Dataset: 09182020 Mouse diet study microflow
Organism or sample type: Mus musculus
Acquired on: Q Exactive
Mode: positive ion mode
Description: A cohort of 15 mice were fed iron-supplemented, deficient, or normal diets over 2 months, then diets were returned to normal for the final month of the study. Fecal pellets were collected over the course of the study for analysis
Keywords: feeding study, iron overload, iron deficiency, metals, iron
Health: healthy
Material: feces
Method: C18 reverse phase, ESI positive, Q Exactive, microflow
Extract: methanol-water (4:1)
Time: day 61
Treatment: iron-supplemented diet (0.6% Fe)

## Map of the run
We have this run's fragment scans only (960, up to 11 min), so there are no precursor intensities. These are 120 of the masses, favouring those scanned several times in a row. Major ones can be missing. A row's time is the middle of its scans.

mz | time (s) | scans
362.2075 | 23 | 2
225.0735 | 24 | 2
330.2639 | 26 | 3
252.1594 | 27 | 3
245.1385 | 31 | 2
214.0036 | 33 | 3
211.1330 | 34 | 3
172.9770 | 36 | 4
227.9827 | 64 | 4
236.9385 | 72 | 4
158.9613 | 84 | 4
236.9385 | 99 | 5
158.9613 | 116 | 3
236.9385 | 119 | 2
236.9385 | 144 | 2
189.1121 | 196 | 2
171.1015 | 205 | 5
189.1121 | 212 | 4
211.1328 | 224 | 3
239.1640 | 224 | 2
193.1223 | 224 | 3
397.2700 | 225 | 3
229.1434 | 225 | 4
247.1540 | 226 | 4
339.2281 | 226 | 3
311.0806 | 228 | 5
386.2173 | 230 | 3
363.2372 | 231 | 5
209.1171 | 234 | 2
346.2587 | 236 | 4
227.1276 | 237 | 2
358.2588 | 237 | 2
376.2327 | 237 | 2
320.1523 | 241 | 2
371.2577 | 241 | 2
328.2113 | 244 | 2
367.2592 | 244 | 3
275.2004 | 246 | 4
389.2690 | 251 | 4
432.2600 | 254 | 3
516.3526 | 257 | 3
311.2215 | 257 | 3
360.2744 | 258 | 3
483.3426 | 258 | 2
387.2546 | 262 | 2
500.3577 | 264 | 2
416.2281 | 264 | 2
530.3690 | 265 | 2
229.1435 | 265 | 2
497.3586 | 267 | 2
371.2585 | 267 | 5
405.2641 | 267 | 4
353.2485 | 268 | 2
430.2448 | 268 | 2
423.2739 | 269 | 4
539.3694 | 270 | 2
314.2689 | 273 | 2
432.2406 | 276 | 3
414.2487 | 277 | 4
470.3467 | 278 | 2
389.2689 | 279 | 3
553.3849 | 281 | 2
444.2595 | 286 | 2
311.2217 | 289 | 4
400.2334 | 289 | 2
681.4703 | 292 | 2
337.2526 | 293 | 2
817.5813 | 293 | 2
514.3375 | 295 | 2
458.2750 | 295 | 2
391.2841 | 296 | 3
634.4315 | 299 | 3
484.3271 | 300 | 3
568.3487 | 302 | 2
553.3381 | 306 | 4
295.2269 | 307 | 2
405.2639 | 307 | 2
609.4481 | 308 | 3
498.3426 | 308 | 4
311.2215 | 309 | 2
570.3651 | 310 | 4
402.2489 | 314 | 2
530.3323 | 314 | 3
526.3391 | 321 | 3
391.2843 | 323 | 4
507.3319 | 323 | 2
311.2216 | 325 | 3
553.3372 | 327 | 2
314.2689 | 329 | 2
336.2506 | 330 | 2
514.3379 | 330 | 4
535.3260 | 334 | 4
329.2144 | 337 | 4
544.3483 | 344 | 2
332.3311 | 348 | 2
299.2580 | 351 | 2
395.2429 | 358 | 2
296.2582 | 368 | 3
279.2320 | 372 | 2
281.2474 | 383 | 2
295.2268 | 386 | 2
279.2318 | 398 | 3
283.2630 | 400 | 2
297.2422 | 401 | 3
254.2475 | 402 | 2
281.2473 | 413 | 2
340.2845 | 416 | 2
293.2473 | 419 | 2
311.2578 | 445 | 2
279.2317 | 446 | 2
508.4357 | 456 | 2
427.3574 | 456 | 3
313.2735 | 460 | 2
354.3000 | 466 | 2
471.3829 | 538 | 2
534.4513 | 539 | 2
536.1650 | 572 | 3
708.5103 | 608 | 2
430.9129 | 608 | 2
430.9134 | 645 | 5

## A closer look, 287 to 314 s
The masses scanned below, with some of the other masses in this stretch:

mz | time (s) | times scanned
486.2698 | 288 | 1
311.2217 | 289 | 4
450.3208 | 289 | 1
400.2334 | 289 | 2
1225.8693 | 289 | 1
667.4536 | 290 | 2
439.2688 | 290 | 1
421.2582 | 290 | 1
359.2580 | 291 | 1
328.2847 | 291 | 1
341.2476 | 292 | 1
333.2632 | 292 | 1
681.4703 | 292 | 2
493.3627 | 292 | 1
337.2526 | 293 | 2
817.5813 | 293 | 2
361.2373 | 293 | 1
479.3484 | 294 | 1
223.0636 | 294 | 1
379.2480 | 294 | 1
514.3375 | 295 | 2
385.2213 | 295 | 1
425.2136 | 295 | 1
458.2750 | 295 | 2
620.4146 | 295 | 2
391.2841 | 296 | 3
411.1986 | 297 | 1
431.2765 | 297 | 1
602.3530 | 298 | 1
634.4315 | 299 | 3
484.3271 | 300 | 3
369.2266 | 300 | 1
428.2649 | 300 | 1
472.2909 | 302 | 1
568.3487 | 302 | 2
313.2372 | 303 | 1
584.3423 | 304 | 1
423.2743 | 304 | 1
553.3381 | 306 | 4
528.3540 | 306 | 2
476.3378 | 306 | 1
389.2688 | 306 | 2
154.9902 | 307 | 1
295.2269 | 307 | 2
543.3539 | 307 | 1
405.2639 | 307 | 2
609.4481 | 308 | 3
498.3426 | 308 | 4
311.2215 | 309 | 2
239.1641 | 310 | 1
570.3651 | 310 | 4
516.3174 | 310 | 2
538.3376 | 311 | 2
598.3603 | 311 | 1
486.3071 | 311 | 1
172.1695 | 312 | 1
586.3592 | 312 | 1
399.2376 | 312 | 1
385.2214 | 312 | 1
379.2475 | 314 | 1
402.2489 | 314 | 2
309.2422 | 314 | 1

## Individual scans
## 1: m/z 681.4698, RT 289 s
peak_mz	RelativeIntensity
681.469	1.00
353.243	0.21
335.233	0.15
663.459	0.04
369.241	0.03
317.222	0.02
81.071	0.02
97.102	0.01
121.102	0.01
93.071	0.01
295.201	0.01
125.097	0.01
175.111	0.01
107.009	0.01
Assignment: Fragments with one fitting formula: 97.102 C7H13+. No confident formula. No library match.

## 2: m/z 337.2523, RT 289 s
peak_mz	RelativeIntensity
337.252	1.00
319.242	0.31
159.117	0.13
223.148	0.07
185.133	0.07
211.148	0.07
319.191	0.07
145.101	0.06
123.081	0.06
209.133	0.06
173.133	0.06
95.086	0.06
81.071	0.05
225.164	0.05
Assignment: Tentative composition C24H33O+. May be an in-source fragment.
Peak formulas, by exact mass: 81.071 = C6H9+; 95.086 = C7H11+; 123.081 = C8H11O+; 145.101 = C11H13+; 159.117 = C12H15+; 173.133 = C13H17+; 185.133 = C14H17+; 209.133 = C16H17+; 211.148 = C16H19+; 223.148 = C17H19+; 225.164 = C17H21+; 337.252 = C24H33O+ (precursor)

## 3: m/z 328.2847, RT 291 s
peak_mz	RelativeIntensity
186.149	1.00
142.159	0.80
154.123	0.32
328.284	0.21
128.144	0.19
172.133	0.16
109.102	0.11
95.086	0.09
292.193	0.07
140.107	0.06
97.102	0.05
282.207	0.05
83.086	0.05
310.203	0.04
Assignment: Tentative composition C19H38NO3+.
Peak formulas, by exact mass: 83.086 = C6H11+; 95.086 = C7H11+; 97.102 = C7H13+; 109.102 = C8H13+; 128.144 = C8H18N+; 140.107 = C8H14NO+; 142.159 = C9H20N+; 154.123 = C9H16NO+; 172.133 = C9H18NO2+; 186.149 = C10H20NO2+; 328.284 = C19H38NO3+ (precursor)

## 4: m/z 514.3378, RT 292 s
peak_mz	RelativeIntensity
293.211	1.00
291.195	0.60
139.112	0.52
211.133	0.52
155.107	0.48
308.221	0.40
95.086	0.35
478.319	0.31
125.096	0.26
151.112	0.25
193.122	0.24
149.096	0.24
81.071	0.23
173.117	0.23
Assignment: Tentative composition C27H48NO8+.
Peak formulas, by exact mass: 81.071 = C6H9+; 95.086 = C7H11+; 125.096 = C8H13O+; 139.112 = C9H15O+; 149.096 = C10H13O+; 151.112 = C10H15O+; 155.107 = C9H15O2+; 173.117 = C9H17O3+; 193.122 = C12H17O2+; 211.133 = C12H19O3+; 293.211 = C18H29O3+

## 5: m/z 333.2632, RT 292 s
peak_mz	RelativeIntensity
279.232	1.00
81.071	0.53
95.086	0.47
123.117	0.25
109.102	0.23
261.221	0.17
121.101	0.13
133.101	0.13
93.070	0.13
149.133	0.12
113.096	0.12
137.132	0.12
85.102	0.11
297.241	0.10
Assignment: Ion C18H37O5+, likely [M+H]+ of C18H36O5; structure open.
Structure candidates for C18H36O5 [M+H]+, most likely first: 5% CCCCCC(O)C(O)CC(O)CCCCCCCCC(=O)O (in silico); 4% 9,10,13-trihydroxystearic acid, CCCCCC(O)CCC(O)C(O)CCCCCCCC(=O)O; 3% 9,12,13-trihydroxyoctadecanoic acid, CCCCCC(O)C(O)CCC(O)CCCCCCCC(=O)O (in silico); 88% not listed
Peak formulas, by exact mass: 81.071 = C6H9+; 85.102 = C6H13+; 93.070 = C7H9+; 95.086 = C7H11+; 109.102 = C8H13+; 113.096 = C7H13O+; 123.117 = C9H15+; 137.132 = C10H17+; 149.133 = C11H17+; 261.221 = C18H29O+; 279.232 = C18H31O2+

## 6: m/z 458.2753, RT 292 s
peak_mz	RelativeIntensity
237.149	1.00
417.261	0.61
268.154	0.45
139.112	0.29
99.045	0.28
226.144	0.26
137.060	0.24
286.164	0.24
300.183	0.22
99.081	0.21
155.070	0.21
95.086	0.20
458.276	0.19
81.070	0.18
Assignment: Tentative composition C23H40NO8+. A better scan would help confirm this.
Peak formulas, by exact mass: 81.070 = C6H9+; 95.086 = C7H11+; 99.045 = C5H7O2+; 99.081 = C6H11O+; 137.060 = C8H9O2+; 139.112 = C9H15O+; 155.070 = C8H11O3+; 226.144 = C12H20NO3+; 237.149 = C14H21O3+; 268.154 = C14H22NO4+; 458.276 = C23H40NO8+ (precursor)

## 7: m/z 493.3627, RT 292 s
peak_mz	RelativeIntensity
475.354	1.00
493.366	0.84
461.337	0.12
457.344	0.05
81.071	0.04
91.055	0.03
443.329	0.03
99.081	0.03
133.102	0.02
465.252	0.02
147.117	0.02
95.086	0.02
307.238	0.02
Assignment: Tentative composition C28H49N2O5+.
Peak formulas, by exact mass: 81.071 = C6H9+; 457.344 = C28H45N2O3+; 475.354 = C28H47N2O4+; 493.366 = C28H49N2O5+ (precursor)

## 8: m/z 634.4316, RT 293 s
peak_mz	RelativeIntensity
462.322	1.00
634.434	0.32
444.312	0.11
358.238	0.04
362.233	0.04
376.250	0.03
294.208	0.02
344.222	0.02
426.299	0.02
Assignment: Ranked ion formulas (unconfirmed): C36H60NO8+ 0.72. If C36H60NO8+: assigned ions: 462.322 C27H44NO5+, 444.312 C27H42NO4+. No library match.

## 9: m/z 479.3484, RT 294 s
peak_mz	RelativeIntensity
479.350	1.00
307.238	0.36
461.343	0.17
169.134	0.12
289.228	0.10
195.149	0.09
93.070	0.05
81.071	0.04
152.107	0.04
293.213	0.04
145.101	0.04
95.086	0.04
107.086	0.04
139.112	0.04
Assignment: Fragments with one fitting formula: 169.134 C9H17N2O+, 152.107 C9H14NO+, 139.112 C9H15O+, 107.086 C8H11+, 95.086 C7H11+, 93.070 C7H9+. No confident formula. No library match.

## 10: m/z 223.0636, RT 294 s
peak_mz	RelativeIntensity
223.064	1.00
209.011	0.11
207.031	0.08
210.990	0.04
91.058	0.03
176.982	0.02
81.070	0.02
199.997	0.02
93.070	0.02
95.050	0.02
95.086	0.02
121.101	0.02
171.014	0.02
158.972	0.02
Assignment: Probably not a sample metabolite as such: chromium adduct ion, CrC7H18NO2Na+.

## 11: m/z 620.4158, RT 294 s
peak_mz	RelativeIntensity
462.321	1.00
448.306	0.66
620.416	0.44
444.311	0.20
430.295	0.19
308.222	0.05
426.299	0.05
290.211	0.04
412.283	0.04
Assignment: Ranked ion formulas (unconfirmed): C35H58NO8+ 0.76. If C35H58NO8+: fragment formulas: 462.321 C27H44NO5+, 448.306 C26H42NO5+, 444.311 C27H42NO4+, 430.295 C26H40NO4+, 308.222 C18H30NO3+. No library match.

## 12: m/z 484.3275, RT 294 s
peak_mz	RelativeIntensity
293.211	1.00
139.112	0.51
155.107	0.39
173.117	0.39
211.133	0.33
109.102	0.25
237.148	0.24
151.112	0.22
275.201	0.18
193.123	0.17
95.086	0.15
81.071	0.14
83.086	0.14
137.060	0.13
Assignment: Fragments with one fitting formula: 173.117 C9H17O3+, 155.107 C9H15O2+, 151.112 C10H15O+, 139.112 C9H15O+, 109.102 C8H13+, 95.086 C7H11+, 83.086 C6H11+. Ranked ion formulas (unconfirmed): C26H46NO7+ 0.34. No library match.

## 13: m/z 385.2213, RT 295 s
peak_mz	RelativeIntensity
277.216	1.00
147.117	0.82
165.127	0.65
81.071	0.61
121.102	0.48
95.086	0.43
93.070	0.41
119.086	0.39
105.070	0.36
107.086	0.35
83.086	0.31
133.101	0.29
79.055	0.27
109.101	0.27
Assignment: Ranked ion formulas (unconfirmed): C20H33O7+ 0.58. If C20H33O7+: assigned product ions: 277.216 C18H29O2+, 165.127 C11H17O+, 147.117 C11H15+, 119.086 C9H11+, 109.101 C8H13+, 107.086 C8H11+, 105.070 C8H9+, 95.086 C7H11+, 93.070 C7H9+, 83.086 C6H11+, 81.071 C6H9+, 79.055 C6H7+. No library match.

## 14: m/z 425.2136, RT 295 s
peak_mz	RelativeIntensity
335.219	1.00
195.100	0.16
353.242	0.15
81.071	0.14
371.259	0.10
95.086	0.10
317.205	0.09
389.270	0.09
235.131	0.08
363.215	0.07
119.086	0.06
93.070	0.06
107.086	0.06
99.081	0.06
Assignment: Fragments with one fitting formula: 119.086 C9H11+, 107.086 C8H11+, 99.081 C6H11O+, 95.086 C7H11+, 93.070 C7H9+, 81.071 C6H9+. No confident formula. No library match.

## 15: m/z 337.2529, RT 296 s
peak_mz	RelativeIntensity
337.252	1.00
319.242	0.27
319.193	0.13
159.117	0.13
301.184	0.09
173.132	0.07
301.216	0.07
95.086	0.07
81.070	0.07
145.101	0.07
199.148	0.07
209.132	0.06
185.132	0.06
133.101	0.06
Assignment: Composition C24H33O+; not identified further. A better scan would help confirm this.
Structure candidates for C24H36O3 [M+H-2H2O]+, most likely first: 12% CC(CCC=O)C1CCC2C3C(=O)CC4CC(=O)CCC4(C)C3CCC12C; 9% CC(CCC(=O)O)C1CCC2C3C(=O)CC4CC=CCC4(C)C3CCC12C (in silico); 79% not listed
Peak formulas, by exact mass: 81.070 = C6H9+; 95.086 = C7H11+; 145.101 = C11H13+; 159.117 = C12H15+; 173.132 = C13H17+; 185.132 = C14H17+; 199.148 = C15H19+; 209.132 = C16H17+; 319.242 = C24H31+; 337.252 = C24H33O+ (precursor)

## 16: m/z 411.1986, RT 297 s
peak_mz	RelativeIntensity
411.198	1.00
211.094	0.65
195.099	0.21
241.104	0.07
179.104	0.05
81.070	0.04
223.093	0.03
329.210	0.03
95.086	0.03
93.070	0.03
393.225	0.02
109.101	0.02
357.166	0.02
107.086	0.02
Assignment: Ion C19H32NaO8+, likely [M+Na]+ of C19H32O8; structure open.
Structure candidates for C19H32O8 [M+Na]+, most likely first: 11% 9-(8-carboxyoctanoyloxymethoxy)-9-oxononanoic acid, O=C(O)CCCCCCCC(=O)OCOC(=O)CCCCCCCC(=O)O; 89% not listed
Peak formulas, by exact mass: 81.070 = C6H9+; 93.070 = C7H9+; 95.086 = C7H11+; 179.104 = C9H16NaO2+; 195.099 = C9H16NaO3+; 211.094 = C9H16NaO4+; 411.198 = C19H32NaO8+ (precursor)

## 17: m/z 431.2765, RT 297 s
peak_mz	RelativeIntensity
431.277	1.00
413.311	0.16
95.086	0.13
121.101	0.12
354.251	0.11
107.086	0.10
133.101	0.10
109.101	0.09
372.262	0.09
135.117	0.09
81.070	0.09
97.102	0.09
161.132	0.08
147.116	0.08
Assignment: Ion C24H40NaO5+, likely [M+Na]+ of C24H40O5; structure open. Likely class: Steroids and steroid derivatives. A better scan would help confirm this.
Peak formulas, by exact mass: 81.070 = C6H9+; 95.086 = C7H11+; 97.102 = C7H13+; 107.086 = C8H11+; 109.101 = C8H13+; 135.117 = C10H15+; 161.132 = C12H17+; 431.277 = C24H40NaO5+ (precursor)

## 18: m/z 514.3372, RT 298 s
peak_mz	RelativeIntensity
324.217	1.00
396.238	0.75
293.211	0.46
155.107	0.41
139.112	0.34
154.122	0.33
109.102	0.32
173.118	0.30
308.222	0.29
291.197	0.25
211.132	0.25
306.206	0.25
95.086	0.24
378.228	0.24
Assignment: Tentative composition C27H48NO8+.
Peak formulas, by exact mass: 95.086 = C7H11+; 109.102 = C8H13+; 139.112 = C9H15O+; 154.122 = C9H16NO+; 155.107 = C9H15O2+; 173.118 = C9H17O3+; 211.132 = C12H19O3+; 291.197 = C18H27O3+; 308.222 = C18H30NO3+; 324.217 = C18H30NO4+; 396.238 = C21H34NO6+

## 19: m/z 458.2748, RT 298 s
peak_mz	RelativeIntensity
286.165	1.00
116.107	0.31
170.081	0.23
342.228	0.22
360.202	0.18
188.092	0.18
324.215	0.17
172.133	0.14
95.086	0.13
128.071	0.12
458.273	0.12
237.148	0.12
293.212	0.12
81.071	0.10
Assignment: Tentative composition C23H40NO8+.
Peak formulas, by exact mass: 81.071 = C6H9+; 95.086 = C7H11+; 116.107 = C6H14NO+; 128.071 = C6H10NO2+; 170.081 = C8H12NO3+; 172.133 = C9H18NO2+; 188.092 = C8H14NO4+; 286.165 = C14H24NO5+; 293.212 = C18H29O3+; 342.228 = C18H32NO5+; 360.202 = C17H30NO7+; 458.273 = C23H40NO8+ (precursor)

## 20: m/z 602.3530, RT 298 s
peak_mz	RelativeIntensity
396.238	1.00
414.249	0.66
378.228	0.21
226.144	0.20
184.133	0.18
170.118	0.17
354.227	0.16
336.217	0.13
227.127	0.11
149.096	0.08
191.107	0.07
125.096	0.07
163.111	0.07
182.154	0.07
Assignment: Tentative composition C30H52NO11+.
Peak formulas, by exact mass: 125.096 = C8H13O+; 149.096 = C10H13O+; 170.118 = C9H16NO2+; 182.154 = C11H20NO+; 184.133 = C10H18NO2+; 191.107 = C12H15O2+; 226.144 = C12H20NO3+; 336.217 = C19H30NO4+; 378.228 = C21H32NO5+; 396.238 = C21H34NO6+; 414.249 = C21H36NO7+

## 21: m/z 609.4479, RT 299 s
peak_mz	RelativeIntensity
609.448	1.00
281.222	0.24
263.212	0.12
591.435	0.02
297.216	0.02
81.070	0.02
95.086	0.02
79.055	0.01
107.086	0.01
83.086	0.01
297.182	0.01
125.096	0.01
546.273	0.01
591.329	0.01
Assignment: Ranked ion formulas (unconfirmed): C34H61N2O7+ 0.73. If right, neutral C34H60N2O7, [M+H]+. If C34H61N2O7+: fragment formulas: 297.182 C15H25N2O4+, 281.222 C16H29N2O2+, 263.212 C16H27N2O+, 125.096 C8H13O+, 107.086 C8H11+, 95.086 C7H11+, 83.086 C6H11+, 81.070 C6H9+, 79.055 C6H7+. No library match.

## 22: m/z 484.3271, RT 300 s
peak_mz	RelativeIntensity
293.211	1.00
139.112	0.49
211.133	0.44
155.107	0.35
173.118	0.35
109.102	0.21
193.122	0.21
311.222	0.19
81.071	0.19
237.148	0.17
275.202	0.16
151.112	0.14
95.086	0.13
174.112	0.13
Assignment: Ranked ion formulas (unconfirmed): C26H46NO7+ 0.85. If C26H46NO7+: assigned ions: 311.222 C18H31O4+, 293.211 C18H29O3+, 275.202 C18H27O2+, 237.148 C14H21O3+, 211.133 C12H19O3+, 193.122 C12H17O2+, 174.112 C8H16NO3+, 173.118 C9H17O3+, 155.107 C9H15O2+, 151.112 C10H15O+, 139.112 C9H15O+, 109.102 C8H13+, 95.086 C7H11+, 81.071 C6H9+. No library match.

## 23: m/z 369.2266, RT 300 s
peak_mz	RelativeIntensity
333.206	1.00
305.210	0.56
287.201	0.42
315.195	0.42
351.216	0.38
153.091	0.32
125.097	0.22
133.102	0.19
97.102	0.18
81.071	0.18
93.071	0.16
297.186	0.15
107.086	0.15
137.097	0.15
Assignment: Ion C20H33O6+, likely [M+H]+ of C20H32O6; structure open.
Peak formulas, by exact mass: 81.071 = C6H9+; 93.071 = C7H9+; 97.102 = C7H13+; 107.086 = C8H11+; 125.097 = C8H13O+; 137.097 = C9H13O+; 153.091 = C9H13O2+; 287.201 = C19H27O2+; 297.186 = C20H25O2+; 333.206 = C20H29O4+

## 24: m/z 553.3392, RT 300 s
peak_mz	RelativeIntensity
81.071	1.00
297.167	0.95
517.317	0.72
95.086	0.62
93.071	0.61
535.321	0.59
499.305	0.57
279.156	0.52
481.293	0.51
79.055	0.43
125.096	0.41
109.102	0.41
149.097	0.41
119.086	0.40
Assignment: Fragments with one fitting formula: 149.097 C10H13O+, 125.096 C8H13O+, 119.086 C9H11+, 109.102 C8H13+, 95.086 C7H11+, 93.071 C7H9+, 81.071 C6H9+, 79.055 C6H7+. No confident formula. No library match.

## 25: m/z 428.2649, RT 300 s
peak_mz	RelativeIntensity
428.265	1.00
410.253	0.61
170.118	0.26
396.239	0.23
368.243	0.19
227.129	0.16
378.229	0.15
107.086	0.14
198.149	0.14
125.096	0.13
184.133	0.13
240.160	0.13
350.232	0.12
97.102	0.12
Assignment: Composition C22H38NO7+; not identified further.
Peak formulas, by exact mass: 97.102 = C7H13+; 107.086 = C8H11+; 125.096 = C8H13O+; 170.118 = C9H16NO2+; 184.133 = C10H18NO2+; 198.149 = C11H20NO2+; 227.129 = C12H19O4+; 240.160 = C13H22NO3+; 350.232 = C20H32NO4+; 378.229 = C21H32NO5+; 396.239 = C21H34NO6+; 428.265 = C22H38NO7+ (precursor)

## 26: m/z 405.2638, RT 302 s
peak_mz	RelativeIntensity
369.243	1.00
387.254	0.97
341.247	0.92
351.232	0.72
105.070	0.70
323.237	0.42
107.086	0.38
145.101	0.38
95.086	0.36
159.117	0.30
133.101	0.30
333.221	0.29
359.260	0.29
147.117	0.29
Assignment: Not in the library, but it fragments like Dehydrocholic acid (CC(CCC(=O)O)C1CCC2C3C(=O)CC4CC(=O)CCC4(C)C3CC(=O)C12C) offset by +2.0157 = +H2. So [M+H]+ of C24H36O5. The formula is firmer than the structure.
Peak formulas, by exact mass: 95.086 = C7H11+; 105.070 = C8H9+; 107.086 = C8H11+; 145.101 = C11H13+; 147.117 = C11H15+; 159.117 = C12H15+; 323.237 = C23H31O+; 341.247 = C23H33O2+; 351.232 = C24H31O2+; 369.243 = C24H33O3+; 387.254 = C24H35O4+

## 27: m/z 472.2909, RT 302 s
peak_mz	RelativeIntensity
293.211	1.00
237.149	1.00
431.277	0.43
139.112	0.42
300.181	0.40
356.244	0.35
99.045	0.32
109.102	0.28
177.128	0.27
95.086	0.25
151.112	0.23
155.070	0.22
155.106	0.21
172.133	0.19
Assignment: Fragments with one fitting formula: 172.133 C9H18NO2+, 155.070 C8H11O3+, 151.112 C10H15O+, 139.112 C9H15O+, 109.102 C8H13+, 99.045 C5H7O2+, 95.086 C7H11+. No confident formula. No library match.

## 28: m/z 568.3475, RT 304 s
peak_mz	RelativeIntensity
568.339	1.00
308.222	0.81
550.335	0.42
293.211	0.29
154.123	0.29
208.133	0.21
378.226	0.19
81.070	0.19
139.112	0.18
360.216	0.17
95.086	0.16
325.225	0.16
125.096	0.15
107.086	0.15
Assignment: Fragments with one fitting formula: 154.123 C9H16NO+, 139.112 C9H15O+, 125.096 C8H13O+, 107.086 C8H11+, 95.086 C7H11+, 81.070 C6H9+. No confident formula. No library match.

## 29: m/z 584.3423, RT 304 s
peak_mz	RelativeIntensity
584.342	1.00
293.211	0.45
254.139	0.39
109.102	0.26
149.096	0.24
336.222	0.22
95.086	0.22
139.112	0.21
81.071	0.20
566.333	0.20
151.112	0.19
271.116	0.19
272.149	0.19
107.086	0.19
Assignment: Tentative composition C30H50NO10+.
Peak formulas, by exact mass: 81.071 = C6H9+; 95.086 = C7H11+; 107.086 = C8H11+; 109.102 = C8H13+; 139.112 = C9H15O+; 149.096 = C10H13O+; 151.112 = C10H15O+; 254.139 = C13H20NO4+; 272.149 = C13H22NO5+; 293.211 = C18H29O3+; 566.333 = C30H48NO9+; 584.342 = C30H50NO10+ (precursor)

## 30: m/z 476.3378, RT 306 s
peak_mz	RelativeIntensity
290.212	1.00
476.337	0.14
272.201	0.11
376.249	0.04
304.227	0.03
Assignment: Ranked ion formulas (unconfirmed): C28H46NO5+ 0.54. If C28H46NO5+: peaks explained: 376.249 C22H34NO4+, 290.212 C18H28NO2+, 272.201 C18H26NO+. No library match.

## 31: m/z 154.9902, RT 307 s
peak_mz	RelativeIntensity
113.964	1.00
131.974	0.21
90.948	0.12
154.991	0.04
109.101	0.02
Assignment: Probably not a sample metabolite as such: iron adduct ion, FeC4H7N2O+.

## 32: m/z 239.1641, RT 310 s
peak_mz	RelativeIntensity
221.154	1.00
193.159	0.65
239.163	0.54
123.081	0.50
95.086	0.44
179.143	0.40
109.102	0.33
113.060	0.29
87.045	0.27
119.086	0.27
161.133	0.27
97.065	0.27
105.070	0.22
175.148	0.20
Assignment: Level 3: related to the [M+H-H2O]+ ion of 5-hydroxyculmorin, CC1(C)C(O)CCC2(C)C3C(O)CC2(C)C(O)C31, with +O -CH2 (+1.9793 Da). Ion formula C14H23O3+. Treat the relationship as a lead only.
Peak formulas, by exact mass: 87.045 = C4H7O2+; 95.086 = C7H11+; 97.065 = C6H9O+; 105.070 = C8H9+; 109.102 = C8H13+; 113.060 = C6H9O2+; 119.086 = C9H11+; 123.081 = C8H11O+; 161.133 = C12H17+; 175.148 = C13H19+; 179.143 = C12H19O+; 193.159 = C13H21O+; 221.154 = C14H21O2+; 239.163 = C14H23O3+ (precursor)

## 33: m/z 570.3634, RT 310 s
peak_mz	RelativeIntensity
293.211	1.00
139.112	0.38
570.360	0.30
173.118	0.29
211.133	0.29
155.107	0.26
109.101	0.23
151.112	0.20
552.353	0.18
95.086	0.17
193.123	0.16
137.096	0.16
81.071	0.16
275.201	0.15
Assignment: Level 4: C30H51NO9 | [M+H]+.
Peak formulas, by exact mass: 81.071 = C6H9+; 95.086 = C7H11+; 109.101 = C8H13+; 137.096 = C9H13O+; 139.112 = C9H15O+; 151.112 = C10H15O+; 155.107 = C9H15O2+; 173.118 = C9H17O3+; 193.123 = C12H17O2+; 211.133 = C12H19O3+; 275.201 = C18H27O2+; 293.211 = C18H29O3+; 552.353 = C30H50NO8+; 570.360 = C30H52NO9+ (precursor)

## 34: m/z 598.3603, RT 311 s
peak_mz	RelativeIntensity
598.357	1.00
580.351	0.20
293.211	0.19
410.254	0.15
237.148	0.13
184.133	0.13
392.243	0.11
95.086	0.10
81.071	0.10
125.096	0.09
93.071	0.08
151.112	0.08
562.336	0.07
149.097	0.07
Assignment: Neutral losses: H2O to 580.351. Fragments with one fitting formula: 151.112 C10H15O+, 149.097 C10H13O+, 125.096 C8H13O+, 95.086 C7H11+, 93.071 C7H9+, 81.071 C6H9+. No confident formula. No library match.

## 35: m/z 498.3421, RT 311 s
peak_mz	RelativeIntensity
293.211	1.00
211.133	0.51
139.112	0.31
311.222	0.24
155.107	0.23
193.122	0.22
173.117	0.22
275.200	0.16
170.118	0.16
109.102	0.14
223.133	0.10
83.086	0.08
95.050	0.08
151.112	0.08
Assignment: Composition C27H48NO7+; not identified further.
Peak formulas, by exact mass: 83.086 = C6H11+; 95.050 = C6H7O+; 109.102 = C8H13+; 139.112 = C9H15O+; 151.112 = C10H15O+; 155.107 = C9H15O2+; 170.118 = C9H16NO2+; 173.117 = C9H17O3+; 193.122 = C12H17O2+; 211.133 = C12H19O3+; 223.133 = C13H19O3+; 275.200 = C18H27O2+; 293.211 = C18H29O3+; 311.222 = C18H31O4+

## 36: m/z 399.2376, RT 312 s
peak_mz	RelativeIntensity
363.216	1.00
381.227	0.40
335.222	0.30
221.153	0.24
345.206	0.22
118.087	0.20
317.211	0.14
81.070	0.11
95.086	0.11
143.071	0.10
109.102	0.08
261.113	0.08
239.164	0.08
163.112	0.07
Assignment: Composition C21H35O7+; not identified further.
Peak formulas, by exact mass: 81.070 = C6H9+; 95.086 = C7H11+; 109.102 = C8H13+; 143.071 = C7H11O3+; 163.112 = C11H15O+; 221.153 = C14H21O2+; 239.164 = C14H23O3+; 335.222 = C20H31O4+; 345.206 = C21H29O4+; 363.216 = C21H31O5+; 381.227 = C21H33O6+

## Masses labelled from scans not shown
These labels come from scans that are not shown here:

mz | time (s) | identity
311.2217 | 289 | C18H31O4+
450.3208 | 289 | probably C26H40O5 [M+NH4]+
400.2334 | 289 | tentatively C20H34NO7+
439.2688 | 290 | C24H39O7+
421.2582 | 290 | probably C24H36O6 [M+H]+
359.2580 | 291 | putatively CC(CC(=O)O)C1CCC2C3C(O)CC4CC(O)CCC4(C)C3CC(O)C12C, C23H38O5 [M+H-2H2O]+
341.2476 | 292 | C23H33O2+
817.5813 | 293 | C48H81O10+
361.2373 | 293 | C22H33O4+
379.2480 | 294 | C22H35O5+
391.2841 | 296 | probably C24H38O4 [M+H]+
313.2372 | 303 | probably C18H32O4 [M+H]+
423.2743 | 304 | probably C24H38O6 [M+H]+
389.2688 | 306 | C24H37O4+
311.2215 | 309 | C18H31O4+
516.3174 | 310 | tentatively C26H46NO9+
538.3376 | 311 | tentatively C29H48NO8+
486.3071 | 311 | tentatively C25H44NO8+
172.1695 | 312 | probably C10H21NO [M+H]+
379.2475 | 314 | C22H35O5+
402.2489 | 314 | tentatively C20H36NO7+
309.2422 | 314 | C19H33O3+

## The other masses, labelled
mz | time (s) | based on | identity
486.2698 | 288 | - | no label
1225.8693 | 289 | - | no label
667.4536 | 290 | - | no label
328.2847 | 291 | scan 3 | tentatively C19H38NO3+
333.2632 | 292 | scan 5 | probably C18H36O5 [M+H]+
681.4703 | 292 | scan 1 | no label
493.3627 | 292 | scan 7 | tentatively C28H49N2O5+
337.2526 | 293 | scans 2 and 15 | tentatively C24H33O+
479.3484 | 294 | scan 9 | no label
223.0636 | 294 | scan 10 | probably a chromium adduct ion
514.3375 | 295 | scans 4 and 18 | tentatively C27H48NO8+
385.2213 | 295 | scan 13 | no label
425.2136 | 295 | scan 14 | no label
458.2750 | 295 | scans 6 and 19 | tentatively C23H40NO8+
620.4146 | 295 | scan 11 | no label
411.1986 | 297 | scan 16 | probably C19H32O8 [M+Na]+
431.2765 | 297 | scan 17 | probably C24H40O5 [M+Na]+
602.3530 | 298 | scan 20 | tentatively C30H52NO11+
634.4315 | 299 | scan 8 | no label
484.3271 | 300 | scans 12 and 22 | no label
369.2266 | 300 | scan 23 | probably C20H32O6 [M+H]+
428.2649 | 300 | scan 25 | C22H38NO7+
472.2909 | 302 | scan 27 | no label
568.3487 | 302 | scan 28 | no label
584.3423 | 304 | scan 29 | tentatively C30H50NO10+
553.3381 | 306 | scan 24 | no label
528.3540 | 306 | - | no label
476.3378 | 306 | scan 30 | no label
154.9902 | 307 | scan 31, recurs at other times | probably an iron adduct ion (perhaps background, or a peak's tail)
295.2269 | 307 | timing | probably [M+H-H2O]+ of the molecule that gives 313.2372 (C18H32O4)
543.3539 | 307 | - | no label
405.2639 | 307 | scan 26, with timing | probably [M+H-H2O]+ of the molecule that gives 423.2743 (C24H38O6)
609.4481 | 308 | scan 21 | no label
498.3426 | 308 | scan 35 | C27H48NO7+
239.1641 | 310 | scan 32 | C14H23O3+
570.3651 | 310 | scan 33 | probably C30H51NO9 [M+H]+
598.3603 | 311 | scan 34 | no label
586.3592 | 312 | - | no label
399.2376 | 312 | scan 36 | C21H35O7+
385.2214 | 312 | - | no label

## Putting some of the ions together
- At 303 s, 2 masses probably come from one molecule, C18H32O4: 313.2372 [M+H]+ and 295.2269 [M+H-H2O]+.
- At 304 s, 2 masses probably come from one molecule, C24H38O6: 423.2743 [M+H]+ and 405.2639 [M+H-H2O]+.